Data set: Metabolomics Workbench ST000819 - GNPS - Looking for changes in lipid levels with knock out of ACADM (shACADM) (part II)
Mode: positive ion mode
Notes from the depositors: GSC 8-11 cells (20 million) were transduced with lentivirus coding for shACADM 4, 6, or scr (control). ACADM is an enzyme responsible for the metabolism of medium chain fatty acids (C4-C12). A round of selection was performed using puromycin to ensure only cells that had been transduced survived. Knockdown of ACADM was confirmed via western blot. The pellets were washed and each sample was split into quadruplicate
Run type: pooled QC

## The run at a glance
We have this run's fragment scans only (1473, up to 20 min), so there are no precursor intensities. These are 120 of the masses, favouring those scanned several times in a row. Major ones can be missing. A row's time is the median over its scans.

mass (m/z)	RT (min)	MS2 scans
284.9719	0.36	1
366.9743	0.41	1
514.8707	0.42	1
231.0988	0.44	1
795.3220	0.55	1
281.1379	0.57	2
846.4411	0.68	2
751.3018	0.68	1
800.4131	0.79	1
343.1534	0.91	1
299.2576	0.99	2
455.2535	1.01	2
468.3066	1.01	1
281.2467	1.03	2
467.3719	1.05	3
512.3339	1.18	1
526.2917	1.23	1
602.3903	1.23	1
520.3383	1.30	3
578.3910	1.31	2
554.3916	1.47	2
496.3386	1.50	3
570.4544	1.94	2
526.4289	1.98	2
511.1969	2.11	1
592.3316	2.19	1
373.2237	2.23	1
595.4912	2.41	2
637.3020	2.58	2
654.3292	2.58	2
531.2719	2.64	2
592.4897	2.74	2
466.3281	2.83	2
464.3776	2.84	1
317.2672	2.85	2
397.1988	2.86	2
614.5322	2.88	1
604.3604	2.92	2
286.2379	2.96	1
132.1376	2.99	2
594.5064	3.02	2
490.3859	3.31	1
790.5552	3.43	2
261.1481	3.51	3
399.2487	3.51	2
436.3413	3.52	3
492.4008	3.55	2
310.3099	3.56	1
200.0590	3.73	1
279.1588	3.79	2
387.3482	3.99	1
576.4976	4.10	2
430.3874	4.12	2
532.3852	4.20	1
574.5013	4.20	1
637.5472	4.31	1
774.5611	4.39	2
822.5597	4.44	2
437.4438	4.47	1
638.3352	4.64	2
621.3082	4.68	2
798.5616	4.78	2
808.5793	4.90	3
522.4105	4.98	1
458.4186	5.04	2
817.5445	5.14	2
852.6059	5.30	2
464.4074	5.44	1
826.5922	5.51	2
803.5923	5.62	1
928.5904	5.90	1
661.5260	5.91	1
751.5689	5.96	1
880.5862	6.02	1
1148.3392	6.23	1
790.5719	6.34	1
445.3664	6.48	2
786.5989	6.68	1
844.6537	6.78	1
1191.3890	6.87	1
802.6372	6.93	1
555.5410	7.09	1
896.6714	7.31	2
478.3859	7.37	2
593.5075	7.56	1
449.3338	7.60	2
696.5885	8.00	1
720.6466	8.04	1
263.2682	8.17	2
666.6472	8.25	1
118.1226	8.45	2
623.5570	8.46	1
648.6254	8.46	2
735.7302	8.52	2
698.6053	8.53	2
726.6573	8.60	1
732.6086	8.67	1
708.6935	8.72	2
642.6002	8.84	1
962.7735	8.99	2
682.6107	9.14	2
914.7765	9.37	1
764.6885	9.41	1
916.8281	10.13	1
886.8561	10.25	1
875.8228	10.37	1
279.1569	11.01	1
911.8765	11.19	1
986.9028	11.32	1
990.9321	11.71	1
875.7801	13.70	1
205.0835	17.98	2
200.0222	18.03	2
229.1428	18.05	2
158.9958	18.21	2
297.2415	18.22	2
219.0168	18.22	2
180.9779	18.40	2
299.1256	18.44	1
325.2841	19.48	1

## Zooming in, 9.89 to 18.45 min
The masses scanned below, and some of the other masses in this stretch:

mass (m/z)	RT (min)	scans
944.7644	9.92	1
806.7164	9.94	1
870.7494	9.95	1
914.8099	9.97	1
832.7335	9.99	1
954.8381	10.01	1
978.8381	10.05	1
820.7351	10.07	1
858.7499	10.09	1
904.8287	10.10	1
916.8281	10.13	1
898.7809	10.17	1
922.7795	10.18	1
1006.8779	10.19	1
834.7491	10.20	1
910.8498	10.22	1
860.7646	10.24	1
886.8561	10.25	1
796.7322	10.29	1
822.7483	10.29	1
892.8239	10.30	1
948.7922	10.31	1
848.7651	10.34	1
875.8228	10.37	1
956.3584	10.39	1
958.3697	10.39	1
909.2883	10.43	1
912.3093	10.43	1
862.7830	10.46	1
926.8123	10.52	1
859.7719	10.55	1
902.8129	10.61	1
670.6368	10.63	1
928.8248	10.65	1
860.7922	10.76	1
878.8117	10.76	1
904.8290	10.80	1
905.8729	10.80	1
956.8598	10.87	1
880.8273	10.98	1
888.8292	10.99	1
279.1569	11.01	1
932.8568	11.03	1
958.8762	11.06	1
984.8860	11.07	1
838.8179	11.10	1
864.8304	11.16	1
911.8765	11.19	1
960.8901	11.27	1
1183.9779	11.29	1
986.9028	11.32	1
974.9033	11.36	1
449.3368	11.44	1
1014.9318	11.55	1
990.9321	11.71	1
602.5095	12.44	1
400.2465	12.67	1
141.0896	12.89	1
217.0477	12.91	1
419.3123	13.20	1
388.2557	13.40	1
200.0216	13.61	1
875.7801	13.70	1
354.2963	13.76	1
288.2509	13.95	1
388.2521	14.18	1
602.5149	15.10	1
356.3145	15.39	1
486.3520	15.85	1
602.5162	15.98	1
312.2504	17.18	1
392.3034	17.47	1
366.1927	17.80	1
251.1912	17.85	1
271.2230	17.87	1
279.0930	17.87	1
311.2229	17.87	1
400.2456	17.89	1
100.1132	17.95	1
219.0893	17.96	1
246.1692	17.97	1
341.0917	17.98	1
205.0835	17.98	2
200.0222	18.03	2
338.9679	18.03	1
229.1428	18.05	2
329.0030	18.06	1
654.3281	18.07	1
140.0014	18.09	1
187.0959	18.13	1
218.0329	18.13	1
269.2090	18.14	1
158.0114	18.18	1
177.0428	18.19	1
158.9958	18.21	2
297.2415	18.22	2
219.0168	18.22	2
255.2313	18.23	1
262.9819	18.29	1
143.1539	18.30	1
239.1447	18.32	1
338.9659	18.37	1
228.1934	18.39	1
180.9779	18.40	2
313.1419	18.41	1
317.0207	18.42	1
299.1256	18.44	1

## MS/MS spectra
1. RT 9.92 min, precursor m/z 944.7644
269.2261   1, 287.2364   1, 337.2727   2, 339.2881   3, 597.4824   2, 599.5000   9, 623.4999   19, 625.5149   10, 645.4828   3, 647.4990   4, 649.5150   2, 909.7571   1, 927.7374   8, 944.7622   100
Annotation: triacylglycerol; TG 58:10; C61H98O6; [M+NH4]+.

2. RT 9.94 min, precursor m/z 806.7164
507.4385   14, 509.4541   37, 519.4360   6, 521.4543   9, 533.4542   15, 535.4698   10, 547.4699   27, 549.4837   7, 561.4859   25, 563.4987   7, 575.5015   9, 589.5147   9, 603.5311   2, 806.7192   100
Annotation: Assigned ions: 561.4859 C36H65O4+, 547.4699 C35H63O4+, 533.4542 C34H61O4+, 509.4541 C32H61O4+. triacylglycerol; TG 47:2; C50H92O6; [M+NH4]+. Sum composition; the individual chains are not resolved.

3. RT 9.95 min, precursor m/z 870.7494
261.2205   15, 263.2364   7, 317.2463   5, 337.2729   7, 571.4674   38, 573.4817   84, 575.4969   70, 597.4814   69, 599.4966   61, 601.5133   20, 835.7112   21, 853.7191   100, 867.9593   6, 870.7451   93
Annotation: Assigned ions: 337.2729 C21H37O3+, 263.2364 C18H31O+, 261.2205 C18H29O+. The ion is best explained as C55H100NO6+.

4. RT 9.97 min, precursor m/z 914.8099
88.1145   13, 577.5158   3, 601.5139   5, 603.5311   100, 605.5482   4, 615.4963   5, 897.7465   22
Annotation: Ion C58H108NO6+, likely [M+NH4]+ of C58H104O6; structure open.

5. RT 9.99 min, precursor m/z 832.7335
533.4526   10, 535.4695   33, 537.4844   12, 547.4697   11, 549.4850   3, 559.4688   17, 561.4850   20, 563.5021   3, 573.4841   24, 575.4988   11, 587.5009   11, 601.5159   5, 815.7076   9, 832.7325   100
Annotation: [M+NH4]+ of TG 49:3, C52H94O6 (rule-based lipid annotation).

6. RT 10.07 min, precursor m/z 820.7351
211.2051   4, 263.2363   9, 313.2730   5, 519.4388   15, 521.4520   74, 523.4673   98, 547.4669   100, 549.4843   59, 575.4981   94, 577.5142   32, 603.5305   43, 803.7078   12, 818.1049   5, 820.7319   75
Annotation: [M+NH4]+ of TG 48:2, C51H94O6 (rule-based lipid annotation). Sum composition; the individual chains are not resolved.

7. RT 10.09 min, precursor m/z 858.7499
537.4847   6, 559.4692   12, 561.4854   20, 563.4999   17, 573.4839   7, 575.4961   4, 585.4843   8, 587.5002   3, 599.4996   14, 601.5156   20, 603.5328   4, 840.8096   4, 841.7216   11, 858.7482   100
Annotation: Fragments: 601.5156 C39H69O4+, 599.4996 C39H67O4+, 563.4999 C36H67O4+, 561.4854 C36H65O4+. Ion formula C54H100NO6+; adduct and structure open.

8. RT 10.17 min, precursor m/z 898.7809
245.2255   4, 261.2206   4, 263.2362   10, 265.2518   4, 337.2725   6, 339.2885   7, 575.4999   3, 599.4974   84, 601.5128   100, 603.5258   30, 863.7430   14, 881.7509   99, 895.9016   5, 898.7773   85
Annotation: Formula only (level 4): ion C57H104NO6+; adduct uncertain.

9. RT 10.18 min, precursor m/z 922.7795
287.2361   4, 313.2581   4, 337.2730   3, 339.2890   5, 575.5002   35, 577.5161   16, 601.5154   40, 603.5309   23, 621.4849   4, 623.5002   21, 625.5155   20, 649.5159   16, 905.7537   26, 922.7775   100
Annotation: Assigned ions: 905.7537 C59H101O6+, 603.5309 C39H71O4+, 601.5154 C39H69O4+, 575.5002 C37H67O4+. Lipid: TG 56:7 (C59H100O6, [M+NH4]+). Only the total of carbons and double bonds is known.

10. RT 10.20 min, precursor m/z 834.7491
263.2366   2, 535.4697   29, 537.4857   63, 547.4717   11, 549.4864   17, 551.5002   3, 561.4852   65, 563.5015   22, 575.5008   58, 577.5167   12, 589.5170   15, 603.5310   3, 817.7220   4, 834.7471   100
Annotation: Assigned ions: 575.5008 C37H67O4+, 561.4852 C36H65O4+, 537.4857 C34H65O4+. Lipid: TG 49:2 (C52H96O6, [M+NH4]+).

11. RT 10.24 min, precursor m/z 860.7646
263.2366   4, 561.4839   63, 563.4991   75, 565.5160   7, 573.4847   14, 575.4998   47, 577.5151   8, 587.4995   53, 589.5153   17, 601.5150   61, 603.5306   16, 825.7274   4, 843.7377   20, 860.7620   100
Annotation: Level 4: C54H102NO6+.

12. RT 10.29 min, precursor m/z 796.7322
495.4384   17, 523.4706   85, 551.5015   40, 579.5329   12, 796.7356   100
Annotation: Assigned product ions: 579.5329 C37H71O4+, 551.5015 C35H67O4+, 523.4706 C33H63O4+, 495.4384 C31H59O4+. [M+NH4]+ of TG 46:0, C49H94O6 (rule-based lipid annotation). Only the total of carbons and double bonds is known.

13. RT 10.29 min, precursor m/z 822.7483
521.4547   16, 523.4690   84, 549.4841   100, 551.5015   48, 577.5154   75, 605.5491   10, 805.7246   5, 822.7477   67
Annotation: Level 3: TG 48:1 | C51H96O6 | [M+NH4]+.

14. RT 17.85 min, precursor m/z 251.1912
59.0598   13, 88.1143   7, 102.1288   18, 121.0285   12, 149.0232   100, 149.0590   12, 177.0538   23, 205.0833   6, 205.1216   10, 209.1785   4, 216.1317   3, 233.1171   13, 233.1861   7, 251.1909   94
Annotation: By mass alone: 102.1288 C6H16N+, 59.0598 C2H7N2+. No confident formula. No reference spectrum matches.

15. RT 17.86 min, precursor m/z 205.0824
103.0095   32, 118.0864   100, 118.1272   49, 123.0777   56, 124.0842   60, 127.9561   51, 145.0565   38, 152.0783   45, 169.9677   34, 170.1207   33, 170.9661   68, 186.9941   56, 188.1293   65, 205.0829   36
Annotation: By mass alone: 118.0864 C5H12NO2+. No confident formula. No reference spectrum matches.

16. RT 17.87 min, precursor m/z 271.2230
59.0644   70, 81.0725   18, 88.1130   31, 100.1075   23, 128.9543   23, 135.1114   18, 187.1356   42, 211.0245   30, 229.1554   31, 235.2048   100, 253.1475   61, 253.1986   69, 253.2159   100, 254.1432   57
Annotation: Precursor loses 2 H2O to 235.2048. By mass alone: 88.1130 C5H14N+. No confident formula. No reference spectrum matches.

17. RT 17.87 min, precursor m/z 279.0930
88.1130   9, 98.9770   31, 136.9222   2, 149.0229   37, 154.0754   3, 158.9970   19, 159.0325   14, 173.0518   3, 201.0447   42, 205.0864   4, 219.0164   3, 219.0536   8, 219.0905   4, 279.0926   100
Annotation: Ion formula C18H16OP+; adduct and structure open.

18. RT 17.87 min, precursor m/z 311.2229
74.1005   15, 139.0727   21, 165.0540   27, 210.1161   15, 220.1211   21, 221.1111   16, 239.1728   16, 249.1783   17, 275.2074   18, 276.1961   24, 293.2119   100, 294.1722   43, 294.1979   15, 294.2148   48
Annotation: Precursor loses NH3 to 294.1979. No confident formula. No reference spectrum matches.

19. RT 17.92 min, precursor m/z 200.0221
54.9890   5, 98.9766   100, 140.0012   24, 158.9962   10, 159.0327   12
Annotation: Likely calcium adduct ion: CaC6H10NO4+.

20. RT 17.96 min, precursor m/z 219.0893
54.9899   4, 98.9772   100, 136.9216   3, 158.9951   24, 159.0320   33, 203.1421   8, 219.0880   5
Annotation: Likely metal adduct ion.

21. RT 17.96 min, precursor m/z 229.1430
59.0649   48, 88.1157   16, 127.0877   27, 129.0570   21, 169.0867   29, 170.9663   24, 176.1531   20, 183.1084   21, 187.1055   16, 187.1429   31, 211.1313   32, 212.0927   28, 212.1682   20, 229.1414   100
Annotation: No confident formula. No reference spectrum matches.

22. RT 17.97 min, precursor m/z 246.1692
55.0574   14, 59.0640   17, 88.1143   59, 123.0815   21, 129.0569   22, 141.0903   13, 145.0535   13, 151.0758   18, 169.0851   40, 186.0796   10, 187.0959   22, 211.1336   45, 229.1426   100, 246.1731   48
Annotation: Precursor loses H2O + NH3 to 211.1336, C3H9N to 187.0959. No confident formula. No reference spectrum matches.

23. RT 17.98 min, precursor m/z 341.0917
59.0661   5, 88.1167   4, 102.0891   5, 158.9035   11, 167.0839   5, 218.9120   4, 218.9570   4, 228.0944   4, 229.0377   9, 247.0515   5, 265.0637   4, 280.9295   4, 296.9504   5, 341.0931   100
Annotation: Ion formula probably C19H18O4P+.

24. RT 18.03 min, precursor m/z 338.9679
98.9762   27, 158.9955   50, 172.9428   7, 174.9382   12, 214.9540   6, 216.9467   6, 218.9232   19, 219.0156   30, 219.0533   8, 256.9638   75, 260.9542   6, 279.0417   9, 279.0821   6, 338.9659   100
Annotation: Likely inorganic or metal-containing ion. This scan alone may not settle the call.

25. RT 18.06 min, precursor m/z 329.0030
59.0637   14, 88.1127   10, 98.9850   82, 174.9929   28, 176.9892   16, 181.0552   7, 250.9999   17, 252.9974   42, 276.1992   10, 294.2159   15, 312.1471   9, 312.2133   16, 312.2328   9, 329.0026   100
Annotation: By mass alone: 88.1127 C5H14N+. No confident formula. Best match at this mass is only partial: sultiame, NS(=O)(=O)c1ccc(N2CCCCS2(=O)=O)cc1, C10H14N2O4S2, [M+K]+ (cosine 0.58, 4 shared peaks).

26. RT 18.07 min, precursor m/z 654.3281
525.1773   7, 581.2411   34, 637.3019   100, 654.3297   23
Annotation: Precursor loses NH3 to 637.3019. Tentatively CC(C)(C)c1ccc(OP2(=O)OCC3(CO2)COP(=O)(Oc2ccc(C(C)(C)C)cc2C(C)(C)C)OC3)c(C(C)(C)C)c1 (C33H50O8P2, [M+NH4]+). This scan alone may not settle the call.
Structure candidates for C33H50O8P2 [M+NH4]+, most likely first:
- 57% CC(C)(C)c1ccc(OP2(=O)OCC3(CO2)COP(=O)(Oc2ccc(C(C)(C)C)cc2C(C)(C)C)OC3)c(C(C)(C)C)c1
- 43% none of these

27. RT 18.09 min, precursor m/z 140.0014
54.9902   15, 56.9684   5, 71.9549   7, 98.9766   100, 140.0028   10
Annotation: Likely inorganic or metal-containing ion.

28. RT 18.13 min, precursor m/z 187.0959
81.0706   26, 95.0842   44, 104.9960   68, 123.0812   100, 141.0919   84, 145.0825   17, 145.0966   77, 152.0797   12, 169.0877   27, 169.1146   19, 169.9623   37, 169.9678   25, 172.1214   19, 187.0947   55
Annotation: Precursor loses CH2O2 to 141.0919, CH2O2 + H2O to 123.0812. Ion formula C9H15O4+; adduct and structure open. This scan alone may not settle the call.

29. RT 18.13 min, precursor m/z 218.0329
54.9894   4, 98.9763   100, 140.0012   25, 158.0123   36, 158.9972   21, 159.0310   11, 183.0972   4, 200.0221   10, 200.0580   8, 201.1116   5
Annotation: Likely calcium adduct ion: CaC6H12NO5+.

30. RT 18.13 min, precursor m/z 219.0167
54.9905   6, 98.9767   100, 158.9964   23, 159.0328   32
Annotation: Likely metal adduct ion.

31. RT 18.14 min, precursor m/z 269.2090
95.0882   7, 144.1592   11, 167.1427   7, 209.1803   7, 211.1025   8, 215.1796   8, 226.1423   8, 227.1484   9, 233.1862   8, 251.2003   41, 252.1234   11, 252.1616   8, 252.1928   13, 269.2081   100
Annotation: Precursor loses H2O to 251.2003, 3 H2O to 215.1796. No confident formula. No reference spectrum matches.

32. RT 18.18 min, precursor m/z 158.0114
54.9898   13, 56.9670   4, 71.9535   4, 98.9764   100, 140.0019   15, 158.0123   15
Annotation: Likely inorganic or metal-containing ion.

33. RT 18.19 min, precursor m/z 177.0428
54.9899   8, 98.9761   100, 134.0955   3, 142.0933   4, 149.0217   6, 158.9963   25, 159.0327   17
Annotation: Likely metal adduct ion.

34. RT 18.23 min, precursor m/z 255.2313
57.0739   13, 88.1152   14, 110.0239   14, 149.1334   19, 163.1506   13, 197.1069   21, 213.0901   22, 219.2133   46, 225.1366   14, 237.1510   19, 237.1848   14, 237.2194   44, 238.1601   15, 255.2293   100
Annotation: No confident formula. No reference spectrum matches.

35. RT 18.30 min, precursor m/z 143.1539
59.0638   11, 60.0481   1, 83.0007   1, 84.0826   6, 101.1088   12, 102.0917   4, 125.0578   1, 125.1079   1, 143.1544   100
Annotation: Precursor loses C3H6 to 101.1088. Ion formula probably C8H19N2+. The call may need more than this one scan.

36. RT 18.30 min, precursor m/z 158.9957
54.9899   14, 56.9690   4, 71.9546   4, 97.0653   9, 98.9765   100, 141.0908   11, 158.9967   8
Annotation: Likely inorganic or metal-containing ion.

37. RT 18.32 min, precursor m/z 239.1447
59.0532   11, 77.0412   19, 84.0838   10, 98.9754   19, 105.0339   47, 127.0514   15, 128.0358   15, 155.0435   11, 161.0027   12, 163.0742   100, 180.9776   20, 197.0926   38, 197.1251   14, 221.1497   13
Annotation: No confident formula. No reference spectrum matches.

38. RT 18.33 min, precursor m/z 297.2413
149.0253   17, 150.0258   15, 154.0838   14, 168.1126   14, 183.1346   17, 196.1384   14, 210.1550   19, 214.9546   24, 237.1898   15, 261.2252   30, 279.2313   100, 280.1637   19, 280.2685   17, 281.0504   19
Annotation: Precursor loses H2O to 279.2313. No confident formula. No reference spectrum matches.

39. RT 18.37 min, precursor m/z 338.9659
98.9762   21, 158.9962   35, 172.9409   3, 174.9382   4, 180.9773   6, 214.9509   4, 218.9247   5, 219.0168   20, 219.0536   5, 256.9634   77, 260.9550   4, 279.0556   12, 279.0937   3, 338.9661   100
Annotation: Likely inorganic or metal-containing ion.

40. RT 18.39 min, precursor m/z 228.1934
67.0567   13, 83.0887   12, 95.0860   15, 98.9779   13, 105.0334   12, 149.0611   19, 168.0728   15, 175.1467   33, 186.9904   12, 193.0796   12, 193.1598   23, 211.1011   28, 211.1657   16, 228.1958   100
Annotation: Ion formula probably C13H26NO2+.

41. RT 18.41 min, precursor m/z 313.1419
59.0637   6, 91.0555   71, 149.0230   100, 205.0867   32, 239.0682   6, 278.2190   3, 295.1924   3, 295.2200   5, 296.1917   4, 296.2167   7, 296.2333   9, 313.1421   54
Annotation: Ion formula probably C19H21O4+. The call may need more than this one scan.
Structure candidates for C19H20O4 [M+H]+, most likely first:
- 48% Benzyl butyl phthalate, CCCCOC(=O)c1ccccc1C(=O)OCc1ccccc1
- 52% none of these

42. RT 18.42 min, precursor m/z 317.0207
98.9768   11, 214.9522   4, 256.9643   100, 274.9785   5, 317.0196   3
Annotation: Likely inorganic or metal-containing ion.

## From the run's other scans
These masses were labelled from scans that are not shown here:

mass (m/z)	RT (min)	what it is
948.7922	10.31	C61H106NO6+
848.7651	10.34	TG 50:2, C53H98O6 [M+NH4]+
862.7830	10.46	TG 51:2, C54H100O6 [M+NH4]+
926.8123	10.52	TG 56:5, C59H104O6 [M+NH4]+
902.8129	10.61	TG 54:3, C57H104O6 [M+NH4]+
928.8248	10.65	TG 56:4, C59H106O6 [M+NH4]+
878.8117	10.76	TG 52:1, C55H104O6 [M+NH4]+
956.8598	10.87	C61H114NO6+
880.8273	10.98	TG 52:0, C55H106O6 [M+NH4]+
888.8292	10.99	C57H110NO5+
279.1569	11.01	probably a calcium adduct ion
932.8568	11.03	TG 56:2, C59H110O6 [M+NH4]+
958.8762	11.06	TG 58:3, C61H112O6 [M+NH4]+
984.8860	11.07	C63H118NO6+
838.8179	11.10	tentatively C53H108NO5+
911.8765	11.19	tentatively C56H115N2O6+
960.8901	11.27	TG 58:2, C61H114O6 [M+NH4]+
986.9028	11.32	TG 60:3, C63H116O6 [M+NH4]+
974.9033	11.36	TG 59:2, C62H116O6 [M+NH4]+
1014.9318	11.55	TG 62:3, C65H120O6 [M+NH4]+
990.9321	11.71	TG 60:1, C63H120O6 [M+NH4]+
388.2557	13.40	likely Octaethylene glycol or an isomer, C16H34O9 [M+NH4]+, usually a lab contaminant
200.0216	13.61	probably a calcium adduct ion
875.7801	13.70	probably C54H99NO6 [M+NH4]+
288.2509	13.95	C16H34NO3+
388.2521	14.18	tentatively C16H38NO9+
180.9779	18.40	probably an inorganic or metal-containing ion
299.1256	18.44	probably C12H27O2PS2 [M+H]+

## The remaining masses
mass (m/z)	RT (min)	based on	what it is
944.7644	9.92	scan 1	TG 58:10, C61H98O6 [M+NH4]+
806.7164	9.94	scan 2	TG 47:2, C50H92O6 [M+NH4]+
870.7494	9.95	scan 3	C55H100NO6+
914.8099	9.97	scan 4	probably C58H104O6 [M+NH4]+
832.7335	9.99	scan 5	TG 49:3, C52H94O6 [M+NH4]+
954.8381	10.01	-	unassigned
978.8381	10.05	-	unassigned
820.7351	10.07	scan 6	TG 48:2, C51H94O6 [M+NH4]+
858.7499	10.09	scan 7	C54H100NO6+
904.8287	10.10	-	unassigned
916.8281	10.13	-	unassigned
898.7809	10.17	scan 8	C57H104NO6+
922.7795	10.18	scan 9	TG 56:7, C59H100O6 [M+NH4]+
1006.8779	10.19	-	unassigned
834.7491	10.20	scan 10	TG 49:2, C52H96O6 [M+NH4]+
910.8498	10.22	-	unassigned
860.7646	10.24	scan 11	C54H102NO6+
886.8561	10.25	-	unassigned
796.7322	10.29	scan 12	TG 46:0, C49H94O6 [M+NH4]+
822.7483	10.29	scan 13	TG 48:1, C51H96O6 [M+NH4]+
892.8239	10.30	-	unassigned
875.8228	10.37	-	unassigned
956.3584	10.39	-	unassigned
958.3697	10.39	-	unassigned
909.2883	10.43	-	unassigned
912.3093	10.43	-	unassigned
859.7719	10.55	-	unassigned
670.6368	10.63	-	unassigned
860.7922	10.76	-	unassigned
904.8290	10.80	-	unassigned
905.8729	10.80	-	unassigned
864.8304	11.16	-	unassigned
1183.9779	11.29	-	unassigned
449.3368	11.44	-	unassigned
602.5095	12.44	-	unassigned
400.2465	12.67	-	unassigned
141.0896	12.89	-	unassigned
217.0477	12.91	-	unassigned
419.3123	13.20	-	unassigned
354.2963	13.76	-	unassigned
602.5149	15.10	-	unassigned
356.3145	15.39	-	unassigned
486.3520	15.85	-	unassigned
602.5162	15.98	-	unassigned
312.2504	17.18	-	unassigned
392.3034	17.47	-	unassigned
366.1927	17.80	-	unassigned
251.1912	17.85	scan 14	unassigned
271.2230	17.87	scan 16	unassigned
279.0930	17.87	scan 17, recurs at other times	probably C18H16OP+ (perhaps background, or a peak's tail)
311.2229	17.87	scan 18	unassigned
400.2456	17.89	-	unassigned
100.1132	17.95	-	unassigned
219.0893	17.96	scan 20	probably a metal adduct ion
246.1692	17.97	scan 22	unassigned
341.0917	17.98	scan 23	tentatively C19H18O4P+
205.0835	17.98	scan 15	unassigned
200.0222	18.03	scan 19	probably a calcium adduct ion
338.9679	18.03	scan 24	probably an inorganic or metal-containing ion
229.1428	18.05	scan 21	unassigned
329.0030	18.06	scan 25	unassigned
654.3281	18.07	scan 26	tentatively CC(C)(C)c1ccc(OP2(=O)OCC3(CO2)COP(=O)(Oc2ccc(C(C)(C)C)cc2C(C)(C)C)OC3)c(C(C)(C)C)c1, C33H50O8P2 [M+NH4]+, usually a lab contaminant
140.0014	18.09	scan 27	probably an inorganic or metal-containing ion
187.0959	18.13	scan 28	probably C9H15O4+
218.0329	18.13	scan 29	probably a calcium adduct ion
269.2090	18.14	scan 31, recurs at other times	unassigned (perhaps background, or a peak's tail)
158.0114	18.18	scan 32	probably an inorganic or metal-containing ion
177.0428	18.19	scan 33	probably a metal adduct ion
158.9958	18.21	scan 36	probably an inorganic or metal-containing ion
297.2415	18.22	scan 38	unassigned
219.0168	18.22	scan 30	probably a metal adduct ion
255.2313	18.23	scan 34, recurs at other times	unassigned (perhaps background, or a peak's tail)
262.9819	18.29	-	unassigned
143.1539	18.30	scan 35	tentatively C8H19N2+
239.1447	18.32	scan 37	unassigned
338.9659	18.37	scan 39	probably an inorganic or metal-containing ion
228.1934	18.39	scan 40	tentatively C13H26NO2+
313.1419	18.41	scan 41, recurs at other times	tentatively C19H21O4+ (perhaps background, or a peak's tail)
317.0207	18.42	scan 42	probably an inorganic or metal-containing ion